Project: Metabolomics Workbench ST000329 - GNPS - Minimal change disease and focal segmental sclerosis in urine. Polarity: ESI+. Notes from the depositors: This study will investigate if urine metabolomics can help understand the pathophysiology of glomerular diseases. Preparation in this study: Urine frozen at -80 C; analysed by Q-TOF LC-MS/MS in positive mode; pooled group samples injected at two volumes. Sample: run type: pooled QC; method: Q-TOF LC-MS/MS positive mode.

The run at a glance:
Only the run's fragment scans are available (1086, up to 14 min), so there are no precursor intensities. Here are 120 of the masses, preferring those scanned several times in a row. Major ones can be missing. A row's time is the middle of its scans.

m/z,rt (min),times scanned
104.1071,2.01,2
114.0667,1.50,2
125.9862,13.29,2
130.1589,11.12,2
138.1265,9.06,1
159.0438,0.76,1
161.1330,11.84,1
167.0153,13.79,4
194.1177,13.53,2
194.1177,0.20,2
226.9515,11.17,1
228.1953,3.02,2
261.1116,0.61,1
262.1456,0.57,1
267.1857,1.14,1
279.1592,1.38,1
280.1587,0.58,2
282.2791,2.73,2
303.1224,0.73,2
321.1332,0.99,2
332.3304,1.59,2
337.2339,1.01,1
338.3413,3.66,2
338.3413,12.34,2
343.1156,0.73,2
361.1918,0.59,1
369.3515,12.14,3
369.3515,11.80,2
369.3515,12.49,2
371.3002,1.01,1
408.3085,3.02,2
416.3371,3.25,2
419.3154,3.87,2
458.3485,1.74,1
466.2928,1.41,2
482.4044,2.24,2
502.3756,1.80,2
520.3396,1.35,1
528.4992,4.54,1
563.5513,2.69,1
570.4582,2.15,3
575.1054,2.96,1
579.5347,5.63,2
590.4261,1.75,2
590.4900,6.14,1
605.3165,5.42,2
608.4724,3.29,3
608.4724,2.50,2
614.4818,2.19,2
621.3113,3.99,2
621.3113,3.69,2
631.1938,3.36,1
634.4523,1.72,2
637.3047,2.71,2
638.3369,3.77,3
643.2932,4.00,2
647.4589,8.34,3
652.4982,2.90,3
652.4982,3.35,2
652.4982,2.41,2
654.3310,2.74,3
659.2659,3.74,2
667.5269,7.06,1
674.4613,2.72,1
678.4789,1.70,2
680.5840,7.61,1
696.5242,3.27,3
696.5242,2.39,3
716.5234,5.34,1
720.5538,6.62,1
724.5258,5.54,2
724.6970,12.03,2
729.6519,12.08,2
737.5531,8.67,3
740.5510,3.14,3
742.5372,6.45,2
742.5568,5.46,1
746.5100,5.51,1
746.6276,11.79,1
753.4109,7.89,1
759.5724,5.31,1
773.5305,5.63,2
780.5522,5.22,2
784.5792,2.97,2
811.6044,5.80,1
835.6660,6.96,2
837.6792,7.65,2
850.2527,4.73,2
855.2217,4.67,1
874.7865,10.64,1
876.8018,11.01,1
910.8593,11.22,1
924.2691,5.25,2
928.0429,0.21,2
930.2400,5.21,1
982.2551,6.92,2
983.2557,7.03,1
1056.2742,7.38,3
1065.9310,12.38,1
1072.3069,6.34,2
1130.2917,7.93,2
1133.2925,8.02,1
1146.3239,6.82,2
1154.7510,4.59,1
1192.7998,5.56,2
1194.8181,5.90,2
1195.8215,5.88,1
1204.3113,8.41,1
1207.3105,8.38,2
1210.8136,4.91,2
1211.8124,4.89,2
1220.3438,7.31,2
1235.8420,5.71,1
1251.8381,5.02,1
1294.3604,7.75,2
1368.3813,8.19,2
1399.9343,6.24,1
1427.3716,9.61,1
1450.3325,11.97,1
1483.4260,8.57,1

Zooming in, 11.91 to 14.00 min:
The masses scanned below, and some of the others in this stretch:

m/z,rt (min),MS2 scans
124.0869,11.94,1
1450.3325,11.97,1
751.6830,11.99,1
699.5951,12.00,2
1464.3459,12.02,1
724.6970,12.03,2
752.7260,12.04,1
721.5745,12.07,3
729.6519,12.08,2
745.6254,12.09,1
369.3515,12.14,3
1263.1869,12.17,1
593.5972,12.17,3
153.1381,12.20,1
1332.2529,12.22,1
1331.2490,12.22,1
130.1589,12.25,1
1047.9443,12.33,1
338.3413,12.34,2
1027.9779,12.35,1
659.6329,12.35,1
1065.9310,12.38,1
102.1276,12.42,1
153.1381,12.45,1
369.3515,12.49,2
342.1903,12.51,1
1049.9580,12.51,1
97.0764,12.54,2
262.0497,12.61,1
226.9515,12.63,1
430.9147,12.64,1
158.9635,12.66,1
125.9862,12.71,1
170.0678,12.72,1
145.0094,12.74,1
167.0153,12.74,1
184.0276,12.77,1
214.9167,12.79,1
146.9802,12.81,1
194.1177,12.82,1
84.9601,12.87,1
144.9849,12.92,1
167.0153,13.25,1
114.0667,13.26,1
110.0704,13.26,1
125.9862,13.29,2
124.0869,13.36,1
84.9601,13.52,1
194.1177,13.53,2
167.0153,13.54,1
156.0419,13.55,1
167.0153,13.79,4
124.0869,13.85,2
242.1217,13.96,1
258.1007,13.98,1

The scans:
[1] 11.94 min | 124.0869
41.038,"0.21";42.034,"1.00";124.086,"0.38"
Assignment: Ion C6H10N3+, likely [M+H]+ of C6H9N3; structure open. Confidence 0.98.
Possible structures for C6H9N3 [M+H]+ (probability):
- 3,3'-Iminobispropanenitrile, N#CCCNCCC#N (0.36)
- 2,4,6-trimethyl-1,3,5-triazine, Cc1nc(C)nc(C)n1 (0.24)
- none of these (0.40)
Fragment ions:
- 41.038 C3H5+
- 42.034 C2H4N+
- 124.086 precursor

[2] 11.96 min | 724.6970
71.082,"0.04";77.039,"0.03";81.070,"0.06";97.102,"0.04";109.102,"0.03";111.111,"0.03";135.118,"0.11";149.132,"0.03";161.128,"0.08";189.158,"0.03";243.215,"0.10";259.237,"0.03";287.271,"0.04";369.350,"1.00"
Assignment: Lipid: CE 22:1 (C49H86O2, [M+NH4]+).
Fragment ions:
- 81.070 C6H9+
- 287.271 C21H35+
- 369.350 C27H45+

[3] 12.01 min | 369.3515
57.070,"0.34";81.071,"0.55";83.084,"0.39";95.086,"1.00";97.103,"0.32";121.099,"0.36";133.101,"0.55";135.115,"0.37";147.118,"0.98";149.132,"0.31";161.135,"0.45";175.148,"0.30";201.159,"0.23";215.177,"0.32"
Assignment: Composition C27H45+; not identified further. This scan alone may not settle the call.

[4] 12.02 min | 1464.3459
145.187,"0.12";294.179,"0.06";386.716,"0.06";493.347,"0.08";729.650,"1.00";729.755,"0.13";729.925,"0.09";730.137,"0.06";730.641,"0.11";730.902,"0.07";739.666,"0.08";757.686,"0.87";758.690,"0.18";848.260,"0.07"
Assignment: Best ion formula, uncertain: C100H176NaO4+. Another ion of the same compound would help confirm this. Some main peaks are unassigned, so the spectrum may be mixed.

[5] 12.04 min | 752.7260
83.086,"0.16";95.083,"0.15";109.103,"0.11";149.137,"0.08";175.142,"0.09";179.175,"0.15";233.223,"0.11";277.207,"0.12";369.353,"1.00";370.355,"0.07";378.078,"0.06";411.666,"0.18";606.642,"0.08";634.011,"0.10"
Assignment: Level 3: CE 24:1 | C51H90O2 | [M+NH4]+. Double-bond position and branching are not determined.
Fragment ions:
- 83.086 C6H11+

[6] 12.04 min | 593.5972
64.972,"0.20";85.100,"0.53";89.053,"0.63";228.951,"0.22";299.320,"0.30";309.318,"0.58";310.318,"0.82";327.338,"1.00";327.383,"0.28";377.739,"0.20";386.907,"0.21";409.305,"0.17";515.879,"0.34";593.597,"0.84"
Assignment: Best ion formula, uncertain: C38H77N2O2+. Some main peaks are unassigned, so the spectrum may be mixed.

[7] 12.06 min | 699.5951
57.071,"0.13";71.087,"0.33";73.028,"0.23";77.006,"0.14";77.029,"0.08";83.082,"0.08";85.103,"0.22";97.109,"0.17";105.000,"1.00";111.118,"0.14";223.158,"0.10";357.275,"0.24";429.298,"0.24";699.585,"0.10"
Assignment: Best ion formula, uncertain: C42H83O5S+. This scan alone may not settle the call.

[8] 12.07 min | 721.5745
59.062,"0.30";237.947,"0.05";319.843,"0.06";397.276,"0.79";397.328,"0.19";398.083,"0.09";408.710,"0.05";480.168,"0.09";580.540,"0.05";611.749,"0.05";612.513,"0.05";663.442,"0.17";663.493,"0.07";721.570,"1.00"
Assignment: Best ion formula, uncertain: C42H82NaO5S+. Another ion of the same compound would help confirm this. Confidence 0.64.
Fragment ions:
- 397.276 C23H41O3S+
- 721.570 precursor

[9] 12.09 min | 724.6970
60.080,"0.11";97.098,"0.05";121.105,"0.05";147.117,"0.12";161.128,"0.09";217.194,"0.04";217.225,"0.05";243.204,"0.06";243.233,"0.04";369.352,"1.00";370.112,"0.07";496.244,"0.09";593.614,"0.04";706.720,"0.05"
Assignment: Composition C49H90NO2+; not identified further. Confidence 0.99. Likely class: Steroids and steroid derivatives.
Fragment ions:
- 147.117 C11H15+
- 217.194 C16H25+
- 369.352 C27H45+

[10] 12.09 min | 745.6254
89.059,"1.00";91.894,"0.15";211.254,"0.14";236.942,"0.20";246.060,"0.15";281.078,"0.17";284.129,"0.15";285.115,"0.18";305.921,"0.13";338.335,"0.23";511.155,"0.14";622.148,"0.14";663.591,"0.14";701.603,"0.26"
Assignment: Appears at about the same time as scan 2, and the two masses fit one molecule, C49H86O2, as [M+NH4]+ there and [M+K]+ here. So this ion is probably C49H86KO2+.

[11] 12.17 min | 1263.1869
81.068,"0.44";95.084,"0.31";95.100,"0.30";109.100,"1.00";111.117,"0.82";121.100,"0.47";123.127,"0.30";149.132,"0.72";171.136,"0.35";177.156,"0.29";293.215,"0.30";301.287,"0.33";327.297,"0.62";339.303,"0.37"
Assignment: No formula scored well. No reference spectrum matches.

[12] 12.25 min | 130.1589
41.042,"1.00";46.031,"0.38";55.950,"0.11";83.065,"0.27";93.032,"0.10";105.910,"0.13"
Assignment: Best ion formula, uncertain: C8H20N+. Some main peaks are unassigned, so the spectrum may be mixed.

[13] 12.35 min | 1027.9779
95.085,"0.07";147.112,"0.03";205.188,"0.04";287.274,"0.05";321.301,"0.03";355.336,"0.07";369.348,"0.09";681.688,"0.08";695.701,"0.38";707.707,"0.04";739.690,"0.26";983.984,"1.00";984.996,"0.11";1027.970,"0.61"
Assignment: Precursor loses CO2 to 983.984. No formula scored well. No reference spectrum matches.

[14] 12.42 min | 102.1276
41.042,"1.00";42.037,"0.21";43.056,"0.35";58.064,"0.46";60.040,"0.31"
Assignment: Composition C6H16N+; not identified further. This scan alone may not settle the call. Some main peaks are unassigned, so the spectrum may be mixed.

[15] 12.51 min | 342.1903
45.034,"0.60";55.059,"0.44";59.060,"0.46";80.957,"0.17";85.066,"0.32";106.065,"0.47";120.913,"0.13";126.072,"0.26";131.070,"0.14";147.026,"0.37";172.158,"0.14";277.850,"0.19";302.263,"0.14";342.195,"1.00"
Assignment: No formula scored well. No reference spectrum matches.

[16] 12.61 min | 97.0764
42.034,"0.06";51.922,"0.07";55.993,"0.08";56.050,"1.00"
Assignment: Composition C5H9N2+; not identified further. Confidence 0.97.
Fragment ions:
- 42.034 C2H4N+
- 56.050 C3H6N+

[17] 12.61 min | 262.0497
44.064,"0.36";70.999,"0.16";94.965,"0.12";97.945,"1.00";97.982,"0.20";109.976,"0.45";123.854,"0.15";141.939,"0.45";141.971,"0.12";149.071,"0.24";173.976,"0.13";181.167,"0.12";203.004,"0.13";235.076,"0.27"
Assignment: Reads as inorganic or metal-containing ion. Confidence 0.65.

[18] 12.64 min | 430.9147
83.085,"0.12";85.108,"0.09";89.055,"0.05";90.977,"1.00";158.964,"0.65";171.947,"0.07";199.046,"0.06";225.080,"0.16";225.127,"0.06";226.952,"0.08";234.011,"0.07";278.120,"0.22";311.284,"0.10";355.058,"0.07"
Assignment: Reads as salt cluster ion. Confidence 0.84.

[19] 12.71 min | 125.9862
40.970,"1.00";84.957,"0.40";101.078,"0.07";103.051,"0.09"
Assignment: Reads as inorganic or metal-containing ion. Confidence 0.65.

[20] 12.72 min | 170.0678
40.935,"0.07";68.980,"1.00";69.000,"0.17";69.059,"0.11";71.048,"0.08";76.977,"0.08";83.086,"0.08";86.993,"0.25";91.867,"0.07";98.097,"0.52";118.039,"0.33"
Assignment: No formula scored well. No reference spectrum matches.

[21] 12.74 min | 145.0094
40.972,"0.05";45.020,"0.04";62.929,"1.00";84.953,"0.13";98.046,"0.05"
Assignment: Reads as inorganic or metal-containing ion. Confidence 0.65.

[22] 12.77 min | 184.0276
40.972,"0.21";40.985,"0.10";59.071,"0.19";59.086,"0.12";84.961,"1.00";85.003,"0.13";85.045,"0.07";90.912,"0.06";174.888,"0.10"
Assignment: Reads as inorganic or metal-containing ion. Confidence 0.65.

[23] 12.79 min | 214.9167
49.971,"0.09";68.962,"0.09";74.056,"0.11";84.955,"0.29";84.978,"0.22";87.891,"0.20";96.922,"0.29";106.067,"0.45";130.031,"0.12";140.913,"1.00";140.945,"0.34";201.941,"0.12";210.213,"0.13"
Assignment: Reads as inorganic or metal-containing ion. Confidence 0.65.

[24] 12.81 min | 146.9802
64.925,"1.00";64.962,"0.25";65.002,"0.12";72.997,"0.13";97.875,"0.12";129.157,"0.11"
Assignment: Reads as inorganic or metal-containing ion. Confidence 0.65.

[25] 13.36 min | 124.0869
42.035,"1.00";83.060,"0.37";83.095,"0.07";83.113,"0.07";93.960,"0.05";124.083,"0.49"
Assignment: Composition C6H10N3+; not identified further. Confidence 0.95. Likely class: Organonitrogen compounds.
Fragment ions:
- 42.035 C2H4N+
- 83.060 C4H7N2+

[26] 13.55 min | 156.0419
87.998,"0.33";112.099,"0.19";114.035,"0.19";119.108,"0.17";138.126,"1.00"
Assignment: Best ion formula, uncertain: C3H11NO4P+. Some main peaks are unassigned, so the spectrum may be mixed.

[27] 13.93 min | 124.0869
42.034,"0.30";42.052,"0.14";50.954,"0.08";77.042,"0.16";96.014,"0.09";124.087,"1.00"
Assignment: Ion C6H10N3+, likely [M+H]+ of C6H9N3; structure open.

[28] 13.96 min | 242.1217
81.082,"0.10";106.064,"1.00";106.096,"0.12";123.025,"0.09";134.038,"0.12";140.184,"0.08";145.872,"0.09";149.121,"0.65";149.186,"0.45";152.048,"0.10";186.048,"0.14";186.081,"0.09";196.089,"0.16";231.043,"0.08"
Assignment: No formula scored well. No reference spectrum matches.

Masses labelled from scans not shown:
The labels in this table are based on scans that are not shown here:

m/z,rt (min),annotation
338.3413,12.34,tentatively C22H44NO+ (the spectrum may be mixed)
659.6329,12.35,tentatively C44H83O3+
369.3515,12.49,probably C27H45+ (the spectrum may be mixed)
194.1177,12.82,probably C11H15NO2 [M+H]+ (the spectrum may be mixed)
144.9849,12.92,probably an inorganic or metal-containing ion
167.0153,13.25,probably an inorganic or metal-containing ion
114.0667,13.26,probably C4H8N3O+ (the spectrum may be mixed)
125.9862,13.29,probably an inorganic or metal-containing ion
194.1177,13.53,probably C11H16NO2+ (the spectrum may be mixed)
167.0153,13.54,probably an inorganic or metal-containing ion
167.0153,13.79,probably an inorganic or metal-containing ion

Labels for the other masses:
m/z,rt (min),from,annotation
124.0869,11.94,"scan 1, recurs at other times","probably C6H9N3 [M+H]+ (perhaps background, or a peak's tail)"
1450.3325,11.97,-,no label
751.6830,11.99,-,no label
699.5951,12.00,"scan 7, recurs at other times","tentatively C42H83O5S+ (perhaps background, or a peak's tail)"
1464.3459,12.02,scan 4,tentatively C100H176NaO4+ (the spectrum may be mixed)
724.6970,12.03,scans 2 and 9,"CE 22:1, C49H86O2 [M+NH4]+"
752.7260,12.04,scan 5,"CE 24:1, C51H90O2 [M+NH4]+"
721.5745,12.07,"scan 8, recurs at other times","tentatively C42H82NaO5S+ (perhaps background, or a peak's tail)"
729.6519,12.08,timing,probably [M+Na]+ of the molecule that gives 724.6970 (CE 22:1)
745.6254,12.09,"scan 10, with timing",probably [M+K]+ of the molecule that gives 724.6970 (CE 22:1)
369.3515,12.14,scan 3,probably C27H45+
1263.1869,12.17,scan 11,no label
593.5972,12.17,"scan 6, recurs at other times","tentatively C38H77N2O2+ (the spectrum may be mixed) (perhaps background, or a peak's tail)"
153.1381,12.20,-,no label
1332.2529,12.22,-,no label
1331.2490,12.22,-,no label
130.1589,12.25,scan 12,tentatively C8H20N+ (the spectrum may be mixed)
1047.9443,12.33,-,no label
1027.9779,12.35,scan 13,no label
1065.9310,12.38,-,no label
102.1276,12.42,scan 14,probably C6H16N+ (the spectrum may be mixed)
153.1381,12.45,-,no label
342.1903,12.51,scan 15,no label
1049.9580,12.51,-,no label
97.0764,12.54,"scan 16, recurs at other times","C5H9N2+ (perhaps background, or a peak's tail)"
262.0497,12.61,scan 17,probably an inorganic or metal-containing ion
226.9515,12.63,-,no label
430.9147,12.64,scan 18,probably a salt cluster ion
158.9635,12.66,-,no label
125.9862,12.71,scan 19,probably an inorganic or metal-containing ion
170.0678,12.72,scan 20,no label
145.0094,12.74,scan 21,probably an inorganic or metal-containing ion
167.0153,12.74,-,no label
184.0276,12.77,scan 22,probably an inorganic or metal-containing ion
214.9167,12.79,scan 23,probably an inorganic or metal-containing ion
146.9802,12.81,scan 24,probably an inorganic or metal-containing ion
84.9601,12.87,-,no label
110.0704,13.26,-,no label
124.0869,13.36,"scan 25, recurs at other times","C6H10N3+ (perhaps background, or a peak's tail)"
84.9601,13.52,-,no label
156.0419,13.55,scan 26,tentatively C3H11NO4P+ (the spectrum may be mixed)
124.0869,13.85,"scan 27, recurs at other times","probably C6H9N3 [M+H]+ (perhaps background, or a peak's tail)"
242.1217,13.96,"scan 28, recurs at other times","no label (perhaps background, or a peak's tail)"
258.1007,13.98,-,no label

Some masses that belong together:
- At 12.03 min, 3 masses probably come from one molecule, CE 22:1 (C49H86O2): 724.6970 [M+NH4]+, 729.6519 [M+Na]+ and 745.6254 [M+K]+.